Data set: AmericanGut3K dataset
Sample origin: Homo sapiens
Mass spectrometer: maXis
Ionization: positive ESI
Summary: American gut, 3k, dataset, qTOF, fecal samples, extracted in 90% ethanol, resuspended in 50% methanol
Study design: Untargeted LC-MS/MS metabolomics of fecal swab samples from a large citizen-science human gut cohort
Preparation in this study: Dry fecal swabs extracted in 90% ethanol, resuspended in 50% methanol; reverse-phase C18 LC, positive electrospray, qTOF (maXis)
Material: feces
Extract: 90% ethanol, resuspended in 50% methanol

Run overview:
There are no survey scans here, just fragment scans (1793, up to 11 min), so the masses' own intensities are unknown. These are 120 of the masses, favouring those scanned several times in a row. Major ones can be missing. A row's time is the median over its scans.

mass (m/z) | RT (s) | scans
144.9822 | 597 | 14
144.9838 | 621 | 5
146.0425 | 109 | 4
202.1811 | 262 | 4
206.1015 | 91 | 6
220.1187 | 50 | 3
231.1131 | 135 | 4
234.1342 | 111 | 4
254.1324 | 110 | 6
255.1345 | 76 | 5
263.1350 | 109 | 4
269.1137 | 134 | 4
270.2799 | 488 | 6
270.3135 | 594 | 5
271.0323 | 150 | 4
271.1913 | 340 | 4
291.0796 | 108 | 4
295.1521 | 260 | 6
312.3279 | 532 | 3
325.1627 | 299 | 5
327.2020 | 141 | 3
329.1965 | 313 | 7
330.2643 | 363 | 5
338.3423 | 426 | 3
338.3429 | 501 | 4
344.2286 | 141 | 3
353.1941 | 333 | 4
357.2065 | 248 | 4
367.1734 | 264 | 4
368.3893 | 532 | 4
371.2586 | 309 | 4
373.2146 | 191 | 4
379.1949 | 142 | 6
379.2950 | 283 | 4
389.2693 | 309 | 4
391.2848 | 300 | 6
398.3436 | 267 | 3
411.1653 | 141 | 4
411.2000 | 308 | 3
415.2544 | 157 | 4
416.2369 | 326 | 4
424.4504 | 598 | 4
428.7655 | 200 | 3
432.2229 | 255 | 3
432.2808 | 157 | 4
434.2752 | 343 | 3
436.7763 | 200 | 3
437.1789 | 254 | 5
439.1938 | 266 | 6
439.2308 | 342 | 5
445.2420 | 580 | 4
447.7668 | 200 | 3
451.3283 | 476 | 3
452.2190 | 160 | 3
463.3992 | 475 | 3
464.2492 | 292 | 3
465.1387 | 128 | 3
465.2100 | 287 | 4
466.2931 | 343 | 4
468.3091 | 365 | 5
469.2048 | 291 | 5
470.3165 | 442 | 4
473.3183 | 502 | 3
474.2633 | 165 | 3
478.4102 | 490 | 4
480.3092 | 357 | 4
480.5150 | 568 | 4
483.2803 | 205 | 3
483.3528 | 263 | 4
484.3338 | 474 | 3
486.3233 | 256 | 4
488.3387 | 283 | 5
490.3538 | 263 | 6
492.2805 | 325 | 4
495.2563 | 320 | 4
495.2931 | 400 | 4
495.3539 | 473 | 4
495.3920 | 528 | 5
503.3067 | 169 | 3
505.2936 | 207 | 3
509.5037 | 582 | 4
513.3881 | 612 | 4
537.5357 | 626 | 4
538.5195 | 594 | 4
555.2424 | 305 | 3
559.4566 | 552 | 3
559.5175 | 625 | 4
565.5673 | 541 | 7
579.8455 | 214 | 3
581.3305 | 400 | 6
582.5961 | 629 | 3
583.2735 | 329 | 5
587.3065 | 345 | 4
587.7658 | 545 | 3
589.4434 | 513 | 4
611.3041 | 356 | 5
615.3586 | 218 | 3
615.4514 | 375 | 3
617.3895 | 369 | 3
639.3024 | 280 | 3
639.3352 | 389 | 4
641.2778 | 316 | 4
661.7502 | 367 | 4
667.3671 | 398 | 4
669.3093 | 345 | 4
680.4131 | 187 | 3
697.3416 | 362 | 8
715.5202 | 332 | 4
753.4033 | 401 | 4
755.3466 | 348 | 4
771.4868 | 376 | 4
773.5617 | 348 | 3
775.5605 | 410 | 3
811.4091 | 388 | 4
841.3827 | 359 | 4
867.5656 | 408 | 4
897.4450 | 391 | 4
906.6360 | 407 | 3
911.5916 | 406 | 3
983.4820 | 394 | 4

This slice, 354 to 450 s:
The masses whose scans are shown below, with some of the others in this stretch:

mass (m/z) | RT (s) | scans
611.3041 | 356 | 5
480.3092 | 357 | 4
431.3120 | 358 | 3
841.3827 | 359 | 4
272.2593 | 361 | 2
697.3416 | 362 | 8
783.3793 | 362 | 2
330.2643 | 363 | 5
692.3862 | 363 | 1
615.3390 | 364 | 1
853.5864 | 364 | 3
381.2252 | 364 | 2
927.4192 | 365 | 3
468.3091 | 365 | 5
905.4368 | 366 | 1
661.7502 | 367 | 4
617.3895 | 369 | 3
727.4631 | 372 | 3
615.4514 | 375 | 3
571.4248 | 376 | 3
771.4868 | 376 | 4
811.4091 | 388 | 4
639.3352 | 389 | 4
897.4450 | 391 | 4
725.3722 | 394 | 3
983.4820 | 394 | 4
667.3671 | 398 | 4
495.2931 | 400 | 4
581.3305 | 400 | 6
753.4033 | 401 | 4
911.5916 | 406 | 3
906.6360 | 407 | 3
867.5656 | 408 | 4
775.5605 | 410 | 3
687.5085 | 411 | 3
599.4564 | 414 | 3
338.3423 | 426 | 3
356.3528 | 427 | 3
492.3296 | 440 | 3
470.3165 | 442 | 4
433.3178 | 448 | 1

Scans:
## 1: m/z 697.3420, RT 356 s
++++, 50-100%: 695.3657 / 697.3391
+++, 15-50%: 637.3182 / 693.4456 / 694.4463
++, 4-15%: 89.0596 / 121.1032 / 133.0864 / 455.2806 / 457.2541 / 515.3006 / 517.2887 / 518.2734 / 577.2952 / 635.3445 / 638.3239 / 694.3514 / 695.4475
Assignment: Best ion formula, uncertain: C33H54NaO14+. A better scan would help confirm this.

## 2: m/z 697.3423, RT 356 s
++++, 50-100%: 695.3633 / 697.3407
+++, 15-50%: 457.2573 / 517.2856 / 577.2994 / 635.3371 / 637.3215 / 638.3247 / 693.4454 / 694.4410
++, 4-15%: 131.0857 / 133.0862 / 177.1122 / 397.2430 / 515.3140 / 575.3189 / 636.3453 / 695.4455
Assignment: Best ion formula, uncertain: C33H54NaO14+. A better scan would help confirm this. Confidence 0.79.
Peak assignments: 131.0857 = C10H11+ | 397.2430 = C18H37O9+ | 457.2573 = C25H38NaO6+ | 517.2856 = C22H45O13+ | 635.3371 = C32H52NaO11+ (loss of CH2O3) | 636.3453 = C32H53NaO11+• | 697.3407 = precursor

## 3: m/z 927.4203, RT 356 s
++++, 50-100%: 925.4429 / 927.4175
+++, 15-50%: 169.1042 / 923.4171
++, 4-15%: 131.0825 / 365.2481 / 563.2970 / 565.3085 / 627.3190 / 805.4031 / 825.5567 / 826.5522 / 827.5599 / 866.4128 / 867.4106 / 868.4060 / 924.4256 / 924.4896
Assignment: No annotation.

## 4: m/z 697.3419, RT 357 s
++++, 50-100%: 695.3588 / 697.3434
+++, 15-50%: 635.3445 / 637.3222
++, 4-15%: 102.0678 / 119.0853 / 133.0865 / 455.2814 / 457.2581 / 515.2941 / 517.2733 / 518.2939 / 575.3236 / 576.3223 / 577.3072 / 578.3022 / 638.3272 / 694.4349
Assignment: Best ion formula, uncertain: C33H54NaO14+. A better scan would help confirm this.

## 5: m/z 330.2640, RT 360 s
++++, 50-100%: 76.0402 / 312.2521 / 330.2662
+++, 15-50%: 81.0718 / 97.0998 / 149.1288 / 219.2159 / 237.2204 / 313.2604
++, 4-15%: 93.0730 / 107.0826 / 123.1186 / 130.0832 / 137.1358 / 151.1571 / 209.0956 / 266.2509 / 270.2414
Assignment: Neutral losses: H2O to 312.2521, C2H4O2 to 270.2414.

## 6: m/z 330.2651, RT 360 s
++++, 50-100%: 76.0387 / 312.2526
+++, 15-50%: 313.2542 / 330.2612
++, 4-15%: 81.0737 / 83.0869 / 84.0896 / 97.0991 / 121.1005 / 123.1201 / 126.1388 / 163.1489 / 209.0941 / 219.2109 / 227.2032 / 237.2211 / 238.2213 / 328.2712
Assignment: [M+H]+ of C18H35NO4; a weak lead is 3-hydroxyhexadecanoyl glycine, CCCCCCCCCCCCCC(O)CC(=O)NCC(=O)O or something close to it. A better scan would help confirm this. Confidence 0.54.
Possible structures for C18H35NO4 [M+H]+ (probability): 3-hydroxyhexadecanoyl glycine, CCCCCCCCCCCCCC(O)CC(=O)NCC(=O)O (0.13) | other (0.87)
Peak assignments: 76.0387 = C2H6NO2+ | 121.1005 = C9H13+ | 219.2109 = C16H27+ | 237.2211 = C16H29O+ (loss of C2H7NO3) | 312.2526 = C18H34NO3+ (loss of H2O) | 330.2612 = precursor

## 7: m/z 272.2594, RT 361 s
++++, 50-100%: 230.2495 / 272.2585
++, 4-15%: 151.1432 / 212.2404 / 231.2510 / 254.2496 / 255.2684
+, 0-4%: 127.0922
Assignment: Ion formula C16H34NO2+; adduct and structure open. A better scan would help confirm this.

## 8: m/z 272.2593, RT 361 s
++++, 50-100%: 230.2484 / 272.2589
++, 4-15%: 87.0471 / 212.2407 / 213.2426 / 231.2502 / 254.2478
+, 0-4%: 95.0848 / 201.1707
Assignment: Ion formula C16H34NO2+; adduct and structure open. A better scan would help confirm this. Confidence 0.98.
Possible structures for C16H30O2 [M+NH4]+ (probability): Dodecyl methacrylate, C=C(C)C(=O)OCCCCCCCCCCCC (0.16) | other (0.84)
Peak assignments: 230.2484 = C14H32NO+ (loss of C2H2O) | 254.2478 = C16H32NO+ (loss of H2O) | 272.2589 = precursor

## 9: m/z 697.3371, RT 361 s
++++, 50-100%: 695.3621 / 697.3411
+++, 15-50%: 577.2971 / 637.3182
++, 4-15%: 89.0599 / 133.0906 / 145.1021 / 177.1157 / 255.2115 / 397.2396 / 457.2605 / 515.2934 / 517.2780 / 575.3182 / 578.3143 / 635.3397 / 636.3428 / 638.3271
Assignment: Best ion formula, uncertain: C33H54NaO14+. A better scan would help confirm this. Confidence 0.80.
Peak assignments: 89.0599 = C4H9O2+ | 255.2115 = C19H27+ | 457.2605 = C20H41O11+ | 517.2780 = C27H42NaO8+ | 635.3397 = C32H52NaO11+ (loss of CH2O3) | 636.3428 = C32H53NaO11+• | 637.3182 = C31H50NaO12+ (loss of C2H4O2) | 697.3411 = precursor

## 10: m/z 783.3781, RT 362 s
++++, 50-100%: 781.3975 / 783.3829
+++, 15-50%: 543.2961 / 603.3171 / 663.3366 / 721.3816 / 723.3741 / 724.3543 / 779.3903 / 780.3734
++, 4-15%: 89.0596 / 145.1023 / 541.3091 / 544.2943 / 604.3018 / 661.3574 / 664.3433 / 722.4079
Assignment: Neutral losses: C6H12O6 to 603.3171. Low-mass fragments fit 89.0596 C4H9O2+.

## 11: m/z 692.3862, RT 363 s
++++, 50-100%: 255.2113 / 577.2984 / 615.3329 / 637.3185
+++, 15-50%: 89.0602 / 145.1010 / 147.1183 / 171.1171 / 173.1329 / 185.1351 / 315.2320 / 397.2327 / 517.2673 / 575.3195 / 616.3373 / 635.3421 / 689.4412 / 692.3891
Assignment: Best ion formula, uncertain: C33H58NO14+. A better scan would help confirm this. Confidence 0.82.
Peak assignments: 89.0602 = C4H9O2+ | 145.1010 = C11H13+ | 171.1171 = C13H15+ | 173.1329 = C13H17+ | 255.2113 = C19H27+ | 315.2320 = C21H31O2+ | 575.3195 = C32H47O9+ | 577.2984 = C31H45O10+ | 615.3329 = C31H51O12+ (loss of C2H7NO2) | 692.3891 = precursor

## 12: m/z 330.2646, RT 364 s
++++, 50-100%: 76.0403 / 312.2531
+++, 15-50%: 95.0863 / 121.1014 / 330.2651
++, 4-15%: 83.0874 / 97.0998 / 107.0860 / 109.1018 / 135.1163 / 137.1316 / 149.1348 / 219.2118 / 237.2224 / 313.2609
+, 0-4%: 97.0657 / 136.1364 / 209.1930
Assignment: C18H36NO4+; most likely C18H35NO4 as [M+H]+. No structure assigned. A better scan would help confirm this. Confidence 0.83.
Possible structures for C18H35NO4 [M+H]+ (probability): 3-hydroxyhexadecanoyl glycine, CCCCCCCCCCCCCC(O)CC(=O)NCC(=O)O (0.13) | other (0.87)
Peak assignments: 95.0863 = C7H11+ | 107.0860 = C8H11+ | 109.1018 = C8H13+ | 121.1014 = C9H13+ | 135.1163 = C10H15+ | 137.1316 = C10H17+ | 312.2531 = C18H34NO3+ (loss of H2O) | 330.2651 = precursor

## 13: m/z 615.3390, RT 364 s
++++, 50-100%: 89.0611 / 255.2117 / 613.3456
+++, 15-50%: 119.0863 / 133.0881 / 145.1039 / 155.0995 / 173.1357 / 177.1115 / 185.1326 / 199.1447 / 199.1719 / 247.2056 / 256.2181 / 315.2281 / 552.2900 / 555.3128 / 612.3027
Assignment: Low-mass fragments fit 119.0863 C9H11+.

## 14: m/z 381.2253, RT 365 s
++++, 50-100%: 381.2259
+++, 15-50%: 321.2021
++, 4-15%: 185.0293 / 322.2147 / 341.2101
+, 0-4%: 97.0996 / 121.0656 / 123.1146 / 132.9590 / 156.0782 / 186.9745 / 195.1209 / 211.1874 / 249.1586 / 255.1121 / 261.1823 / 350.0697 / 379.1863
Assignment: Best ion formula, uncertain: C19H34NaO6+. A better scan would help confirm this. Confidence 0.83.
Peak assignments: 261.1823 = C15H26NaO2+ | 321.2021 = C17H30NaO4+ (loss of C2H4O2) | 322.2147 = C19H30O4+• | 381.2259 = precursor

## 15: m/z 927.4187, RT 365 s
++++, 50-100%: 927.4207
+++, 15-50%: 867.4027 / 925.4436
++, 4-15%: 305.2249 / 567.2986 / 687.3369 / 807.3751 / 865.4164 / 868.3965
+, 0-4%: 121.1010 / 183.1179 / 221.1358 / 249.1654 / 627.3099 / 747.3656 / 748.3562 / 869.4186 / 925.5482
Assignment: Best ion formula, uncertain: C43H68NaO20+. Confidence 0.61.
Peak assignments: 121.1010 = C9H13+ | 627.3099 = C33H48NaO10+ | 865.4164 = C42H66NaO17+ (loss of CH2O3) | 867.4027 = C43H63O18+ | 869.4186 = C43H65O18+ | 927.4207 = precursor

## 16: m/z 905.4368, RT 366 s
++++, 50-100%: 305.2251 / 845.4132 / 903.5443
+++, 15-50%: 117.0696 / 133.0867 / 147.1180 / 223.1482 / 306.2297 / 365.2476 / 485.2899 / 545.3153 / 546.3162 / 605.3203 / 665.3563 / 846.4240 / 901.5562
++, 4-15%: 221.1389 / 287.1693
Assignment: Neutral losses: C2H4O2 to 845.4132. Low-mass fragments fit 117.0696 C9H9+.

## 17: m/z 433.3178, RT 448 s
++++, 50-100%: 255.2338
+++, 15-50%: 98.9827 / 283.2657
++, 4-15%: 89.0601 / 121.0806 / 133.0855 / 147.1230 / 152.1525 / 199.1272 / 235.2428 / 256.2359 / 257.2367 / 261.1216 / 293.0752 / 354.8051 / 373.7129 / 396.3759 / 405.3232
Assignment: Low-mass fragments fit 147.1230 C5H15N4O+, 89.0601 C4H9O2+.

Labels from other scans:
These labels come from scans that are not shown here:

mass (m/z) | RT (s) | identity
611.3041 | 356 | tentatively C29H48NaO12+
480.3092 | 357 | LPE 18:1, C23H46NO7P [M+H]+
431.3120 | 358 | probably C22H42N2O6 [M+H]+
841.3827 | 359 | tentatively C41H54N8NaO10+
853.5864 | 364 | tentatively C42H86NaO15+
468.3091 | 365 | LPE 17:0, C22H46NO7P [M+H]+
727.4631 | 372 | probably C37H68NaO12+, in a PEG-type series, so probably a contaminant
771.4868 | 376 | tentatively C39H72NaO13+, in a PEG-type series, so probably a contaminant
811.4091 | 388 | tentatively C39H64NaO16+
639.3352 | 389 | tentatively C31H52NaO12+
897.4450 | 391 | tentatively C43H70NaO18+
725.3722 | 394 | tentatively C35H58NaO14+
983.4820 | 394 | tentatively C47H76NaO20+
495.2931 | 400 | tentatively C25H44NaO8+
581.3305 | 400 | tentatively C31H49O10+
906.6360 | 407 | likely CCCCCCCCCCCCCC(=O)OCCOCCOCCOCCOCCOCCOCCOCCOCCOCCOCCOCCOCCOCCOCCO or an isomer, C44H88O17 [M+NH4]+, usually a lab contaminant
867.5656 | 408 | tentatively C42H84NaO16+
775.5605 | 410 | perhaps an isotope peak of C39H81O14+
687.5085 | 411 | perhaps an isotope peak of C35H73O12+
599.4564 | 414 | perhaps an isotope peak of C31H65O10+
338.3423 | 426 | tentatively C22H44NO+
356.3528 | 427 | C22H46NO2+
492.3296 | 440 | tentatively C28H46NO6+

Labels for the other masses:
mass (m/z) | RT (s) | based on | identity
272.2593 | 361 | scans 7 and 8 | probably C16H34NO2+
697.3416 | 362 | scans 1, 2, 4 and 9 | tentatively C33H54NaO14+
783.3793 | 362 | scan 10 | unknown
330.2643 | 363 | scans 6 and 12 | tentatively 3-hydroxyhexadecanoyl glycine or an isomer, C18H35NO4 [M+H]+
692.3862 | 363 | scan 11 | tentatively C33H58NO14+
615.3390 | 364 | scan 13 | unknown
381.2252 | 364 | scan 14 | tentatively C19H34NaO6+
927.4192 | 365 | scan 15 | tentatively C43H68NaO20+
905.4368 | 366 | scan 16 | unknown
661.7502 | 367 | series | probably a PEG-type polymer or detergent, one of a series 44.026 Da apart in neutral mass
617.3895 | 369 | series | probably a PEG-type polymer or detergent, one of a series 44.026 Da apart in neutral mass
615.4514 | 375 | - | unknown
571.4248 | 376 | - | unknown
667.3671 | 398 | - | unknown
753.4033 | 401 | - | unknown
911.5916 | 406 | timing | probably [M+Na]+ of the molecule that gives 906.6360 (C44H88O17), usually a lab contaminant
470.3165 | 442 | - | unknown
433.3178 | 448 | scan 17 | unknown

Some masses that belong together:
- At 407 s, 2 masses probably come from one molecule, likely CCCCCCCCCCCCCC(=O)OCCOCCOCCOCCOCCOCCOCCOCCOCCOCCOCCOCCOCCOCCOCCO or an isomer (C44H88O17), usually a lab contaminant: 906.6360 [M+NH4]+ and 911.5916 [M+Na]+.